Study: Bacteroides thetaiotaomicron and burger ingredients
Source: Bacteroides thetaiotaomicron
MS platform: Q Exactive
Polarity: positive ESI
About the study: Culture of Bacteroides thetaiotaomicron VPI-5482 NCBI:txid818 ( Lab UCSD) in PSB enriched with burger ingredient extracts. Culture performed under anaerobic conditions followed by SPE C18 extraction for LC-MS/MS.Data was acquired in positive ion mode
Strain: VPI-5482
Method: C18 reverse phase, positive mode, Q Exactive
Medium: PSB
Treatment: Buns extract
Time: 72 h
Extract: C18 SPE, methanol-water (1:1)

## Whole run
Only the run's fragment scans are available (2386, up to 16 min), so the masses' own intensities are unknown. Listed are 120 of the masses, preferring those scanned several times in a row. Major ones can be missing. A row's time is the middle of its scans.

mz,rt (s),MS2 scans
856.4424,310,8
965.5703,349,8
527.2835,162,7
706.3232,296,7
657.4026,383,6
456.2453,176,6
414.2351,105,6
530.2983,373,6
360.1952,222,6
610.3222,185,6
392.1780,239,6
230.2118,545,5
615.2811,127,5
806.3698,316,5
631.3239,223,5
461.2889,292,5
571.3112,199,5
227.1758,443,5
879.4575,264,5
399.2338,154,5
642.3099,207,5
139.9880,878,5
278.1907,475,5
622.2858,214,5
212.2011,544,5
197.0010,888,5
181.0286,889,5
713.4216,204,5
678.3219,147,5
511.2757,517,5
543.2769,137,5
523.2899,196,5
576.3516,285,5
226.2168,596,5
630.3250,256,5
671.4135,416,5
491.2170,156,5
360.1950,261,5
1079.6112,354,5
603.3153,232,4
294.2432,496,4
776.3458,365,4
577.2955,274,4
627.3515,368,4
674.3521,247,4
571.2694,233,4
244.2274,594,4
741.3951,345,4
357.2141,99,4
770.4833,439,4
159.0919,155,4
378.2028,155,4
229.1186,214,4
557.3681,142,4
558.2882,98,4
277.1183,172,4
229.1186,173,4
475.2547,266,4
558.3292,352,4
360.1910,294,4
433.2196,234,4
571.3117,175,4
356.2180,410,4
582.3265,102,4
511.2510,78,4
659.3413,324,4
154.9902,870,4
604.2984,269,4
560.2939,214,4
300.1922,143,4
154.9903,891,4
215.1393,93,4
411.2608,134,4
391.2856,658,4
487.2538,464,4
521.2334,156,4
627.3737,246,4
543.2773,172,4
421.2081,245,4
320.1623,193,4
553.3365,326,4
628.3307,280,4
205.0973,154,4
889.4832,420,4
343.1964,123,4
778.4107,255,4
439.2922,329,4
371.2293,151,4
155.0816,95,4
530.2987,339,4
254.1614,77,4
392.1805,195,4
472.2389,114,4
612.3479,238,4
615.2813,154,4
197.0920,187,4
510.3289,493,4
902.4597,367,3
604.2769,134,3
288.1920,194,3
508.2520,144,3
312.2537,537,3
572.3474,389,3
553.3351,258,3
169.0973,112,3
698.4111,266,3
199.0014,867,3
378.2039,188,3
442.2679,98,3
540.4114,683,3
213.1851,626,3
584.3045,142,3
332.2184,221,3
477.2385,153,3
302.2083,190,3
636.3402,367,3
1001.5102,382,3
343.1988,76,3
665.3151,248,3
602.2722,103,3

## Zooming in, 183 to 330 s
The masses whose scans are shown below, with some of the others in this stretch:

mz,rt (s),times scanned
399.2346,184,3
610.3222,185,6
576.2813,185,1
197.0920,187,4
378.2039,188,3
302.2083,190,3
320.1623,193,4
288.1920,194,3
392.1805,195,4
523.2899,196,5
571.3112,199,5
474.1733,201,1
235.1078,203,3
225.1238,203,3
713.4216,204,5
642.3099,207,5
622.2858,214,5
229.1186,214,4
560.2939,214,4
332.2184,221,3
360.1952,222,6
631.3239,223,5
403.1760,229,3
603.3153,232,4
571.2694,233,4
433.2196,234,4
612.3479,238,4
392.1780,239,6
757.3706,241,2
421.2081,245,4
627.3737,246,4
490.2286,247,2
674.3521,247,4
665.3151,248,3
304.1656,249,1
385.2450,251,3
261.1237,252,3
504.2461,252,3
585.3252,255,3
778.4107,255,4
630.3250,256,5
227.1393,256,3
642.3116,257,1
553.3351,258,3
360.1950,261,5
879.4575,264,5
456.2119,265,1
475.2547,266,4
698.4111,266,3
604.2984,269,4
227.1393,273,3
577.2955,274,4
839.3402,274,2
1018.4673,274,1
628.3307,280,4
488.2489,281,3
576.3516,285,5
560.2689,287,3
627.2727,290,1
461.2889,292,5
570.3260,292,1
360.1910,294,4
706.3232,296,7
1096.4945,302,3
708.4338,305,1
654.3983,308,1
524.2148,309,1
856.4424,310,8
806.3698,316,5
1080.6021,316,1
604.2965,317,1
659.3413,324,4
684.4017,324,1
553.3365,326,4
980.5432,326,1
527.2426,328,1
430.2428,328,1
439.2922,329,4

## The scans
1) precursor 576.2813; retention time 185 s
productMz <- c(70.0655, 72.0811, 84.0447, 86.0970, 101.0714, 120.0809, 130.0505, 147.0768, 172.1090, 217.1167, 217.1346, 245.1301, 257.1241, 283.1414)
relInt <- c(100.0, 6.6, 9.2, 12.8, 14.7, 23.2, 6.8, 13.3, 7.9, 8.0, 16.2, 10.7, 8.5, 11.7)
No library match. No formula scored well. Small ions: 147.0768 C5H11N2O3+, 130.0505 C5H8NO3+, 120.0809 C8H10N+, 101.0714 C4H9N2O+, 86.0970 C5H12N+, 84.0447 C4H6NO+, 72.0811 C4H10N+, 70.0655 C4H8N+. Possible markers: 120.0809 (phenylalanine immonium), 70.0655 (proline immonium).

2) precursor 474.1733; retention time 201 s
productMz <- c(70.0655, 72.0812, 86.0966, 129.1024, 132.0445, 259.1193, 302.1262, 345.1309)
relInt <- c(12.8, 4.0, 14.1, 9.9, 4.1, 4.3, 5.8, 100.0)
[M+H]+ of C20H23N7O7; best candidate, uncertain: Folinic acid, Nc1nc(=O)c2c([nH]1)NCC(CNc1ccc(C(=O)NC(CCC(=O)O)C(=O)O)cc1)N2C=O. Estimated probability 0.57.
Ranked candidates for C20H23N7O7 [M+H]+: Folinic acid, Nc1nc(=O)c2c([nH]1)NCC(CNc1ccc(C(=O)NC(CCC(=O)O)C(=O)O)cc1)N2C=O, p=0.57; CN1C(=O)c2nc(N)nc(=O)n2CC1CNc1ccc(C(=O)NC(CCC(=O)O)C(=O)O)cc1, p=0.09; Nc1nc(O)c2c(n1)NC(CNc1ccc(C(=O)NC(CCC(=O)O)C(=O)O)cc1)CN2C=O, p=0.08; 10-Formyltetrahydrofolate, Nc1nc2c(c(=O)[nH]1)NC(CN(C=O)c1ccc(C(=O)NC(CCC(=O)O)C(=O)O)cc1)CN2, p=0.07; other, p=0.19
Assigned peaks: 345.1309 C15H17N6O4+; 259.1193 C13H15N4O2+; 132.0445 C8H6NO+; 129.1024 C6H13N2O+; 86.0966 C5H12N+; 72.0812 C4H10N+; 70.0655 C4H8N+

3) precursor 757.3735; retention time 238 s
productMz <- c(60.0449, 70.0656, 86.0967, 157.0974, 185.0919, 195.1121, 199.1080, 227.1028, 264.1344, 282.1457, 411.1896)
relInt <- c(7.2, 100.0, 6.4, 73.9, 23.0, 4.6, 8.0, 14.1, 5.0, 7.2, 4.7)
Likely formula C32H52N8O13 ([M+H]+, ion C32H53N8O13+). Estimated probability 0.76.
Assigned peaks: 411.1896 C19H23N8O3+; 264.1344 C13H18N3O3+; 227.1028 C10H15N2O4+; 199.1080 C9H15N2O3+; 195.1121 C10H15N2O2+; 185.0919 C8H13N2O3+; 157.0974 C7H13N2O2+; 86.0967 C5H12N+; 70.0656 C4H8N+; 60.0449 C2H6NO+

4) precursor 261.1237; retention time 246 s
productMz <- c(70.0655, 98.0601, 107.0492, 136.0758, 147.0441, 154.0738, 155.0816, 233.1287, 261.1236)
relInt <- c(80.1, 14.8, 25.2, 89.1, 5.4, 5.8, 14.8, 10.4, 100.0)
C14H16N2O3, seen as [M+H]+. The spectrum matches cyclo(tyrosyl-prolyl), C1CCC2C(O)=NC(Cc3ccc(O)cc3)C(=O)N12 (MSI level 2).
Assigned peaks: 261.1236 precursor; 233.1287 C13H17N2O2+; 155.0816 C7H11N2O2+ (*C1N=C(O)C2CCCN2C1=O); 147.0441 C9H7O2+; 136.0758 C8H10NO+ tyrosine immonium; 107.0492 C7H7O+ hydroxybenzyl; 98.0601 C5H8NO+; 70.0655 C4H8N+ pyrrolinium (proline/pyrrolidine immonium)

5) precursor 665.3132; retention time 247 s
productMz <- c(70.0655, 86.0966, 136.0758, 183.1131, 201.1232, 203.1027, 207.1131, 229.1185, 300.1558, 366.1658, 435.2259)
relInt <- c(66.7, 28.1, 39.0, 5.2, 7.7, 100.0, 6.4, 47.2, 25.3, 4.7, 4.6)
Likely formula C30H44N6O11 ([M+H]+, ion C30H45N6O11+). Estimated probability 1.00. Likely class: Polypeptides.
Ranked candidates for C30H44N6O11 [M+H]+: CC(C)CC(N)C(=O)NC(CC(=O)O)C(=O)NC(C)C(=O)NC(Cc1ccc(O)cc1)C(=O)N1CCCC1C(=O)NC(CO)C(=O)O (in silico), p=0.14; other, p=0.86
Assigned peaks: 366.1658 C17H24N3O6+; 300.1558 C13H22N3O5+; 229.1185 C10H17N2O4+; 207.1131 C11H15N2O2+; 203.1027 C8H15N2O4+; 201.1232 C9H17N2O3+; 183.1131 C9H15N2O2+; 136.0758 C8H10NO+; 86.0966 C5H12N+; 70.0655 C4H8N+

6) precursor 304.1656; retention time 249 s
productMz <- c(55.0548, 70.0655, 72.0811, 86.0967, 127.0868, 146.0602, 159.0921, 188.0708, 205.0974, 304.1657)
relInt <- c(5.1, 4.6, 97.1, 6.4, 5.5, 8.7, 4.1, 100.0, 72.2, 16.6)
Putatively Val-trp (C16H21N3O3, [M+H]+): CC(C)C(N)C(=O)NC(Cc1c[nH]c2ccccc12)C(=O)O.
Assigned peaks: 304.1657 precursor; 205.0974 C11H13N2O2+ (*NC(Cc1c[nH]c2ccccc12)C(=O)O); 188.0708 C11H10NO2+ (*C(Cc1c[nH]c2ccccc12)C(=O)O); 159.0921 C10H11N2+ tryptophan immonium; 146.0602 C9H8NO+; 127.0868 C6H11N2O+; 86.0967 C5H12N+; 72.0811 C4H10N+ valine immonium; 70.0655 C4H8N+; 55.0548 C4H7+

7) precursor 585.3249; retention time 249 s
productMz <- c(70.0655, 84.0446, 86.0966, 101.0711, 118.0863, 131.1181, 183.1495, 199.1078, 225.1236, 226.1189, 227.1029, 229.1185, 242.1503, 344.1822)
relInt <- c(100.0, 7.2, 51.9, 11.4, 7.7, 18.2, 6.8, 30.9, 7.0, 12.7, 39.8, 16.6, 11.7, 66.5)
Likely formula C26H44N6O9 ([M+H]+, ion C26H45N6O9+). Estimated probability 0.97. Likely class: Carboxylic acids and derivatives.
Ranked candidates for C26H44N6O9 [M+H]+: CC(C)CC(N)C(=O)NC(CCC(N)=O)C(=O)N1CCCC1C(=O)NC(CCC(=O)O)C(=O)NC(C(=O)O)C(C)C (in silico), p=0.10; other, p=0.90
Assigned peaks: 344.1822 C15H26N3O6+; 242.1503 C11H20N3O3+; 229.1185 C10H17N2O4+; 227.1029 C10H15N2O4+; 226.1189 C10H16N3O3+; 225.1236 C11H17N2O3+; 199.1078 C9H15N2O3+; 183.1495 C10H19N2O+; 131.1181 C6H15N2O+; 118.0863 C5H12NO2+; 101.0711 C4H9N2O+; 86.0966 C5H12N+; 84.0446 C4H6NO+; 70.0655 C4H8N+

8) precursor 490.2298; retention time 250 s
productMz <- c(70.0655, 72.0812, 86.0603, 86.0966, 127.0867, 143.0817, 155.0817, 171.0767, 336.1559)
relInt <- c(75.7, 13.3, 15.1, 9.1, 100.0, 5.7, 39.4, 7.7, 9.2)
Likely formula C23H31N5O7 ([M+H]+, ion C23H32N5O7+). Estimated probability 0.98.
Ranked candidates for C23H31N5O7 [M+H]+: NCC(=O)N1CCCC1C(=O)N1CC(O)CC1C(=O)NCC(=O)NC(Cc1ccccc1)C(=O)O (in silico), p=0.21; other, p=0.79
Assigned peaks: 336.1559 C16H22N3O5+; 171.0767 C7H11N2O3+; 155.0817 C7H11N2O2+; 143.0817 C6H11N2O2+; 127.0867 C6H11N2O+; 86.0966 C5H12N+; 86.0603 C4H8NO+; 72.0812 C4H10N+; 70.0655 C4H8N+

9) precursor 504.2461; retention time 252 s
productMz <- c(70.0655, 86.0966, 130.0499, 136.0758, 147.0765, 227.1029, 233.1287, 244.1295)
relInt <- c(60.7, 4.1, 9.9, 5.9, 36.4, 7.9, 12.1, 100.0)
Composition C24H34N5O7+; not identified further. Estimated probability 1.00.
Assigned peaks: 244.1295 C10H18N3O4+; 233.1287 C13H17N2O2+; 227.1029 C10H15N2O4+; 147.0765 C5H11N2O3+; 136.0758 C8H10NO+; 130.0499 C5H8NO3+; 86.0966 C5H12N+; 70.0655 C4H8N+

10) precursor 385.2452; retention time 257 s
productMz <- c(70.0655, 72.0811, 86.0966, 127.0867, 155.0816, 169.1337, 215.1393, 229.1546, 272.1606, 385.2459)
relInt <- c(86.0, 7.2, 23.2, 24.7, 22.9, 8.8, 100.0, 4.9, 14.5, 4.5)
Likely formula C18H32N4O5 ([M+H]+, ion C18H33N4O5+). Estimated probability 0.98. Likely class: Polypeptides.
Ranked candidates for C18H32N4O5 [M+H]+: CC(C)CC(N)C(=O)NCC(=O)N1CCCC1C(=O)NC(C(=O)O)C(C)C (in silico), p=0.11; CCC(C)C(N)C(=O)NCC(=O)N1CCCC1C(=O)NC(C(=O)O)C(C)C (in silico), p=0.09; other, p=0.80
Assigned peaks: 385.2459 precursor; 272.1606 C12H22N3O4+; 229.1546 C11H21N2O3+; 215.1393 C10H19N2O3+; 169.1337 C9H17N2O+; 155.0816 C7H11N2O2+; 127.0867 C6H11N2O+; 86.0966 C5H12N+; 72.0811 C4H10N+; 70.0655 C4H8N+

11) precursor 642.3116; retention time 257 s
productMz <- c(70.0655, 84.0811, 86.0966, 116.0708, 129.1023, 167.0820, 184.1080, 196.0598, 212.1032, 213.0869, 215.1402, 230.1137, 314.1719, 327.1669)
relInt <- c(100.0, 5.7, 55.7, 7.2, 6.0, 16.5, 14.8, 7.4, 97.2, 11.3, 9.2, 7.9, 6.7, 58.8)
Composition C27H44N7O11+; not identified further. Estimated probability 0.93.
Assigned peaks: 327.1669 C14H23N4O5+; 230.1137 C9H16N3O4+; 215.1402 C10H19N2O3+; 213.0869 C9H13N2O4+; 212.1032 C9H14N3O3+; 196.0598 C9H10NO4+; 184.1080 C8H14N3O2+; 167.0820 C8H11N2O2+; 129.1023 C6H13N2O+; 116.0708 C5H10NO2+; 86.0966 C5H12N+; 84.0811 C5H10N+; 70.0655 C4H8N+

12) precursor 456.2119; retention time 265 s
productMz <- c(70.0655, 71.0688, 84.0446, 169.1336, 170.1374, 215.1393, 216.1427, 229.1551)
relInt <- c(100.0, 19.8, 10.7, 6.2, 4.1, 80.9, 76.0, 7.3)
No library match. No formula scored well. Small ions: 169.1336 C9H17N2O+, 84.0446 C4H6NO+, 70.0655 C4H8N+. Possible markers: 70.0655 (proline immonium).

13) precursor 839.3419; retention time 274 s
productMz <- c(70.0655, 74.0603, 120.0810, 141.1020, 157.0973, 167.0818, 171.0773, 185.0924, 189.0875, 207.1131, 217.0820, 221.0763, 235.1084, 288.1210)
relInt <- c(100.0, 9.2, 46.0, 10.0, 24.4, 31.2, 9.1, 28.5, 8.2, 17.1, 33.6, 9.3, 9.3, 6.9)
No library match. No formula scored well. Small ions: 167.0818 C8H11N2O2+, 157.0973 C7H13N2O2+, 141.1020 C7H13N2O+, 120.0810 C8H10N+, 74.0603 C3H8NO+, 70.0655 C4H8N+. Possible markers: 120.0810 (phenylalanine immonium), 70.0655 (proline immonium).

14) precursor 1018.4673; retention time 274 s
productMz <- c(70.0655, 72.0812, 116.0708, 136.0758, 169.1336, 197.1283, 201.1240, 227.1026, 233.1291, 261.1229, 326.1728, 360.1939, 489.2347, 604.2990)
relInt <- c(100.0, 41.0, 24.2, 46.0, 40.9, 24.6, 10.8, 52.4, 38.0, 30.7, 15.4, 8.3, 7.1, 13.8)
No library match. No formula scored well. Small ions: 169.1336 C9H17N2O+, 136.0758 C8H10NO+, 116.0708 C5H10NO2+, 72.0812 C4H10N+, 70.0655 C4H8N+. Possible markers: 136.0758 (tyrosine immonium), 70.0655 (proline immonium).

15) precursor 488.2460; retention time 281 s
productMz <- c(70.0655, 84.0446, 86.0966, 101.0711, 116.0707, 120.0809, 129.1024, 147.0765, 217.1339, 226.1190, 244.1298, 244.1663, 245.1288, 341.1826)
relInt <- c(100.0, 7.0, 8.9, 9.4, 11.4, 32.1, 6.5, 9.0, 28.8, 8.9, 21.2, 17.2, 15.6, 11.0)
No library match. No formula scored well. Small ions: 147.0765 C5H11N2O3+, 129.1024 C6H13N2O+, 120.0809 C8H10N+, 116.0707 C5H10NO2+, 101.0711 C4H9N2O+, 86.0966 C5H12N+, 84.0446 C4H6NO+, 70.0655 C4H8N+. Possible markers: 120.0809 (phenylalanine immonium), 70.0655 (proline immonium).

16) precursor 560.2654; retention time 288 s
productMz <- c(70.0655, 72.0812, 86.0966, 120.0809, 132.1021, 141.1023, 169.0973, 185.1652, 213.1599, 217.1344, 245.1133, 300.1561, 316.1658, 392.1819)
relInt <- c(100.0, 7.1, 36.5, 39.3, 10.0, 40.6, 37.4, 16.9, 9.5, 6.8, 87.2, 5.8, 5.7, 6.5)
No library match. No formula scored well. Small ions: 169.0973 C8H13N2O2+, 141.1023 C7H13N2O+, 132.1021 C6H14NO2+, 120.0809 C8H10N+, 86.0966 C5H12N+, 72.0812 C4H10N+, 70.0655 C4H8N+. Possible markers: 120.0809 (phenylalanine immonium), 86.0966 (leucine or isoleucine immonium), 70.0655 (proline immonium).

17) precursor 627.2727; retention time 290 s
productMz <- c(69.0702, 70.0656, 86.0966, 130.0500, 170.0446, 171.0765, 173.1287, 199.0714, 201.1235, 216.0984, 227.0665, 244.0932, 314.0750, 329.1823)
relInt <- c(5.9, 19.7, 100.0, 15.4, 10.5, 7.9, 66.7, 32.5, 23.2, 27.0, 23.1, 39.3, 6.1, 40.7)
Likely formula C23H43N6O12P ([M+H]+, ion C23H44N6O12P+). Estimated probability 0.74.
Assigned peaks: 329.1823 C14H25N4O5+; 314.0750 C8H17N3O8P+; 244.0932 C9H14N3O5+; 216.0984 C8H14N3O4+; 173.1287 C8H17N2O2+; 130.0500 C5H8NO3+; 86.0966 C5H12N+; 70.0656 C4H8N+; 69.0702 C5H9+

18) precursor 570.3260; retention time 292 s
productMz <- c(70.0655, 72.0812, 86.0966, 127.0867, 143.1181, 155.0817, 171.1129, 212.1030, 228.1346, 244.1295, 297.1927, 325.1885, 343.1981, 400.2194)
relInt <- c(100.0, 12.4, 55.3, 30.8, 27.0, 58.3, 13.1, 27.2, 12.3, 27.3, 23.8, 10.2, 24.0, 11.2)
Tentative composition C25H44N7O8+. Estimated probability 0.53.
Assigned peaks: 400.2194 C17H30N5O6+; 343.1981 C15H27N4O5+; 297.1927 C14H25N4O3+; 244.1295 C10H18N3O4+; 228.1346 C10H18N3O3+; 212.1030 C9H14N3O3+; 171.1129 C8H15N2O2+; 155.0817 C7H11N2O2+; 143.1181 C7H15N2O+; 127.0867 C6H11N2O+; 86.0966 C5H12N+; 72.0812 C4H10N+; 70.0655 C4H8N+

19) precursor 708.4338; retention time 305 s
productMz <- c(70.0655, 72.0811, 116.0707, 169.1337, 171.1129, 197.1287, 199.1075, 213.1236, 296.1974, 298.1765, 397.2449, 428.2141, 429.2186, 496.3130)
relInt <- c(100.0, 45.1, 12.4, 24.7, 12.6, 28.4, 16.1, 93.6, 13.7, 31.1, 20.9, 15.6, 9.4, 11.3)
[M+H]+ of C34H57N7O9; a weak lead is CC(C)C(NC(=O)C(NC(=O)C1CCCN1C(=O)C(N)C(C)O)C(C)C)C(=O)NC(C(=O)N1CCCC1C(=O)N1CCCC1C(=O)O)C(C)C or something close to it. Estimated probability 0.53.
Assigned peaks: 496.3130 C24H42N5O6+; 428.2141 C18H30N5O7+; 298.1765 C14H24N3O4+; 296.1974 C15H26N3O3+; 213.1236 C10H17N2O3+; 199.1075 C9H15N2O3+; 197.1287 C10H17N2O2+; 171.1129 C8H15N2O2+; 169.1337 C9H17N2O+; 116.0707 C5H10NO2+; 72.0811 C4H10N+; 70.0655 C4H8N+

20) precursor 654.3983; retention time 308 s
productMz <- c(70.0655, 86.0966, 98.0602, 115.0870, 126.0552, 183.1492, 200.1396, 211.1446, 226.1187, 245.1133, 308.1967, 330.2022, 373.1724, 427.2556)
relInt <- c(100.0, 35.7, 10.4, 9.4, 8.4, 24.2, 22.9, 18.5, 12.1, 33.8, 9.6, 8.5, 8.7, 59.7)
Tentative composition C34H52N7O6+. Estimated probability 0.56.
Assigned peaks: 427.2556 C20H35N4O6+; 330.2022 C15H28N3O5+; 308.1967 C16H26N3O3+; 245.1133 C10H17N2O5+; 226.1187 C10H16N3O3+; 211.1446 C11H19N2O2+; 200.1396 C9H18N3O2+; 183.1492 C10H19N2O+; 126.0552 C6H8NO2+; 115.0870 C5H11N2O+; 98.0602 C5H8NO+; 86.0966 C5H12N+; 70.0655 C4H8N+

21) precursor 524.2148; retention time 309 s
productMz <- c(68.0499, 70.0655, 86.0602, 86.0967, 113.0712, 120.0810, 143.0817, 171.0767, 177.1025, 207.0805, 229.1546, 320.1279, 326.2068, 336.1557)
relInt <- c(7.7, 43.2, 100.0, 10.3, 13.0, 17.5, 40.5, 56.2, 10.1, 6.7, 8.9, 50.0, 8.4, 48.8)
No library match. Formula candidates: C26H30N5O7+ 0.19. Small ions: 171.0767 C7H11N2O3+, 143.0817 C6H11N2O2+, 120.0810 C8H10N+, 113.0712 C5H9N2O+, 86.0967 C5H12N+, 86.0602 C4H8NO+, 70.0655 C4H8N+, 68.0499 C4H6N+. Possible markers: 120.0810 (phenylalanine immonium), 70.0655 (proline immonium).

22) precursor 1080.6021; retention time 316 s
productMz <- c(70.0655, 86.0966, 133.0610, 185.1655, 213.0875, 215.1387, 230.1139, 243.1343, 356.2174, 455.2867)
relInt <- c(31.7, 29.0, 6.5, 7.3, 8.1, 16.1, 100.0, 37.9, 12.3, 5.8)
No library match. No formula scored well. Small ions: 86.0966 C5H12N+, 70.0655 C4H8N+. Possible markers: 86.0966 (leucine or isoleucine immonium), 70.0655 (proline immonium).

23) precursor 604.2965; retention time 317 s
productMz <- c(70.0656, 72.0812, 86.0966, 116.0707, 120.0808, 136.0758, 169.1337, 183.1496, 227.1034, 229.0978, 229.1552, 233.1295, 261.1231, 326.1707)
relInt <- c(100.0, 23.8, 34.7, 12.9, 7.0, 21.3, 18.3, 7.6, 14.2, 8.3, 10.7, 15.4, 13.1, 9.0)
[M+H]+ of C29H41N5O9; a weak lead is beta-casochemotide-1, CC(C)C(NC(=O)C1CCCN1C(=O)C(N)Cc1ccc(O)cc1)C(=O)NC(CCC(=O)O)C(=O)N1CCCC1C(=O)O or something close to it. Estimated probability 0.52. Likely class: Polypeptides.
Ranked candidates for C29H41N5O9 [M+H]+: beta-casochemotide-1, CC(C)C(NC(=O)C1CCCN1C(=O)C(N)Cc1ccc(O)cc1)C(=O)NC(CCC(=O)O)C(=O)N1CCCC1C(=O)O, p=0.43; other, p=0.57
Assigned peaks: 326.1707 C15H24N3O5+; 261.1231 C14H17N2O3+; 233.1295 C13H17N2O2+; 229.1552 C11H21N2O3+; 229.0978 C13H13N2O2+; 227.1034 C10H15N2O4+; 183.1496 C10H19N2O+; 169.1337 C9H17N2O+; 136.0758 C8H10NO+; 120.0808 C8H10N+; 116.0707 C5H10NO2+; 86.0966 C5H12N+; 72.0812 C4H10N+; 70.0656 C4H8N+

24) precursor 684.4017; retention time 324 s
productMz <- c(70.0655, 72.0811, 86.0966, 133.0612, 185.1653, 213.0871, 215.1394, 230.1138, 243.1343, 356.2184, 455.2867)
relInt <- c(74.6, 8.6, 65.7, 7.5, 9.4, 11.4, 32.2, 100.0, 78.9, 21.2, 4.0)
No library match. Formula candidates: C41H54N3O6+ 0.10. Small ions: 86.0966 C5H12N+, 72.0811 C4H10N+, 70.0655 C4H8N+. Possible markers: 86.0966 (leucine or isoleucine immonium), 70.0655 (proline immonium).

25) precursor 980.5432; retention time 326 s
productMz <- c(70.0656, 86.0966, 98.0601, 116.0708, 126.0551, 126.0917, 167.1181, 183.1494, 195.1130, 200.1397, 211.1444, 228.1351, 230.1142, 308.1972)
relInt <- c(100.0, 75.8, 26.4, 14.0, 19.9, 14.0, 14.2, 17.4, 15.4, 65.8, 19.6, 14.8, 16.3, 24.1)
Tentative composition C44H74N11O14+. Estimated probability 0.59.
Assigned peaks: 308.1972 C16H26N3O3+; 228.1351 C10H18N3O3+; 211.1444 C11H19N2O2+; 200.1397 C9H18N3O2+; 195.1130 C10H15N2O2+; 183.1494 C10H19N2O+; 167.1181 C9H15N2O+; 126.0917 C7H12NO+; 126.0551 C6H8NO2+; 116.0708 C5H10NO2+; 98.0601 C5H8NO+; 86.0966 C5H12N+; 70.0656 C4H8N+

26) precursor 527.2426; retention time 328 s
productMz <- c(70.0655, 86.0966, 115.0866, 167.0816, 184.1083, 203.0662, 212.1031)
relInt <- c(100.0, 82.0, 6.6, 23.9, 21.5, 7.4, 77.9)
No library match. No formula scored well. Small ions: 167.0816 C8H11N2O2+, 115.0866 C5H11N2O+, 86.0966 C5H12N+, 70.0655 C4H8N+. Possible markers: 86.0966 (leucine or isoleucine immonium), 70.0655 (proline immonium).

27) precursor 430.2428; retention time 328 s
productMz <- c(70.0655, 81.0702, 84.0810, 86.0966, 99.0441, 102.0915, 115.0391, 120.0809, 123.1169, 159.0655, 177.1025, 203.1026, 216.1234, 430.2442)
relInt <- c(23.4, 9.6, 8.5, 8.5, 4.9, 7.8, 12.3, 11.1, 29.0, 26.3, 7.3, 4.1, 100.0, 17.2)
Likely COC(=O)CCC(=O)OCCN1C(C)(C)CC(OC(=O)CCC(=O)OC)CC1(C)C (C21H35NO8, [M+H]+). Estimated probability 0.75.
Ranked candidates for C21H35NO8 [M+H]+: COC(=O)CCC(=O)OCCN1C(C)(C)CC(OC(=O)CCC(=O)OC)CC1(C)C, p=0.75; other, p=0.25
Assigned peaks: 430.2442 precursor; 216.1234 C10H18NO4+; 159.0655 C7H11O4+ (*CCOC(=O)CCC(=O)OC); 123.1169 C9H15+; 120.0809 C8H10N+; 115.0391 C5H7O3+ (*C(=O)CCC(=O)OC); 102.0915 C5H12NO+; 99.0441 C5H7O2+; 86.0966 C5H12N+; 84.0810 C5H10N+ tetrahydropyridinium (piperidine type); 81.0702 C6H9+; 70.0655 C4H8N+

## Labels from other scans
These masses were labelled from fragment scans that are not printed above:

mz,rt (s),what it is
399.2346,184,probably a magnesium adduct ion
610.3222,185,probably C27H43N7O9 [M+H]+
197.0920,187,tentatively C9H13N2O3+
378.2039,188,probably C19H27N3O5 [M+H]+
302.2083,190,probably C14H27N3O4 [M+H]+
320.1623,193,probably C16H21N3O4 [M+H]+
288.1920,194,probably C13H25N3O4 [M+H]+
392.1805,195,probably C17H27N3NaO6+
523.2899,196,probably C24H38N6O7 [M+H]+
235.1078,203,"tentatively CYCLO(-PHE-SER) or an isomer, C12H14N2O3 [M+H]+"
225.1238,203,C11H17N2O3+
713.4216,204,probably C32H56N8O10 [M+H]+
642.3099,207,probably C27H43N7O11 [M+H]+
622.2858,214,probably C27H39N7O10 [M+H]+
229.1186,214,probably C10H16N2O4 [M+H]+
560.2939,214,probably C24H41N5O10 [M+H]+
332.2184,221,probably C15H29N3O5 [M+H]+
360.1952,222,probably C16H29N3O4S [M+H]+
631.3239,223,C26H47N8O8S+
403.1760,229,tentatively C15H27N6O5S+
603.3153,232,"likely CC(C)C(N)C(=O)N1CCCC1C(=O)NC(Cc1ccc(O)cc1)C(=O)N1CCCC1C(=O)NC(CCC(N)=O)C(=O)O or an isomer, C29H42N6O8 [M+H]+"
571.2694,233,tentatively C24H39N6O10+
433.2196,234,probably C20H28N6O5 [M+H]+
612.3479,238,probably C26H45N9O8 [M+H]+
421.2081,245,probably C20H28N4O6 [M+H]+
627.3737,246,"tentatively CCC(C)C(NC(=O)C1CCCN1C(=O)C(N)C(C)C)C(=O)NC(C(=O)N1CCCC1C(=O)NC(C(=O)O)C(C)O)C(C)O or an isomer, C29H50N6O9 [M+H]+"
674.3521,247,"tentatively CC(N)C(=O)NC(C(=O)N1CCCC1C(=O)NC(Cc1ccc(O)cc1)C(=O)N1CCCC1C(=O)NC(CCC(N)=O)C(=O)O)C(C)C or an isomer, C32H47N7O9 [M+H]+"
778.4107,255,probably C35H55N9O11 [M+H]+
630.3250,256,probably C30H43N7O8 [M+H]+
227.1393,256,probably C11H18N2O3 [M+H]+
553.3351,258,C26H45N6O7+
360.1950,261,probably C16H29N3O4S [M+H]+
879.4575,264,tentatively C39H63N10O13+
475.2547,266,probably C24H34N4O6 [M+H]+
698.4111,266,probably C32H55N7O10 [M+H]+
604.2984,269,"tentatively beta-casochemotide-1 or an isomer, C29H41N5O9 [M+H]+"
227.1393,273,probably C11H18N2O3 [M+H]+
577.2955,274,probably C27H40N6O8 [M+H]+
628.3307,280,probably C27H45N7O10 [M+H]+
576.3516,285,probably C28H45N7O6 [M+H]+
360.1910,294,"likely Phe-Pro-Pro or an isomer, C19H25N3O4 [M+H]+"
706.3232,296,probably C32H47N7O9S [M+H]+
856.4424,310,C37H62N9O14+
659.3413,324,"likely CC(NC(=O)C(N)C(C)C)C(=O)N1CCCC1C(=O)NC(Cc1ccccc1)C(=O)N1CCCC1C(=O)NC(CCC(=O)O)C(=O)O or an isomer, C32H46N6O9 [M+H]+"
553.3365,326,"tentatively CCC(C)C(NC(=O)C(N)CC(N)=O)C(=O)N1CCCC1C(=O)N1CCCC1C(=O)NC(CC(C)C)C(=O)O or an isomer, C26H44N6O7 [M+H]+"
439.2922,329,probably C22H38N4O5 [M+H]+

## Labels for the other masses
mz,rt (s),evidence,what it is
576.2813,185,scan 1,unassigned
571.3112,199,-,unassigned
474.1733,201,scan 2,"tentatively Folinic acid, C20H23N7O7 [M+H]+"
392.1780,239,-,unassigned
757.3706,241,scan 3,probably C32H52N8O13 [M+H]+
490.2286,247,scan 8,probably C23H31N5O7 [M+H]+
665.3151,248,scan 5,probably C30H44N6O11 [M+H]+
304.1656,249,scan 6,"putatively Val-trp, C16H21N3O3 [M+H]+"
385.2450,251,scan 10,probably C18H32N4O5 [M+H]+
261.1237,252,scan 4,"putatively cyclo(tyrosyl-prolyl), C14H16N2O3 [M+H]+"
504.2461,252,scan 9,C24H34N5O7+
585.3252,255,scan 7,probably C26H44N6O9 [M+H]+
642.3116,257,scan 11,C27H44N7O11+
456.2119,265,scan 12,unassigned
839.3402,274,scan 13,unassigned
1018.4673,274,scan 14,unassigned
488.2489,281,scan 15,unassigned
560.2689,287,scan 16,unassigned
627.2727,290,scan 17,probably C23H43N6O12P [M+H]+
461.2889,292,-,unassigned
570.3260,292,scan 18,tentatively C25H44N7O8+
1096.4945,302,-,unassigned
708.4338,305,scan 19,"tentatively CC(C)C(NC(=O)C(NC(=O)C1CCCN1C(=O)C(N)C(C)O)C(C)C)C(=O)NC(C(=O)N1CCCC1C(=O)N1CCCC1C(=O)O)C(C)C or an isomer, C34H57N7O9 [M+H]+"
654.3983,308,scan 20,tentatively C34H52N7O6+
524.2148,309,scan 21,unassigned
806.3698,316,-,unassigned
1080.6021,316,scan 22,unassigned
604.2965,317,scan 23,"tentatively beta-casochemotide-1 or an isomer, C29H41N5O9 [M+H]+"
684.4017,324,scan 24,unassigned
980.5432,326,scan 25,tentatively C44H74N11O14+
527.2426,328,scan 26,unassigned
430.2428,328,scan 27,"likely COC(=O)CCC(=O)OCCN1C(C)(C)CC(OC(=O)CCC(=O)OC)CC1(C)C, C21H35NO8 [M+H]+, usually a lab contaminant"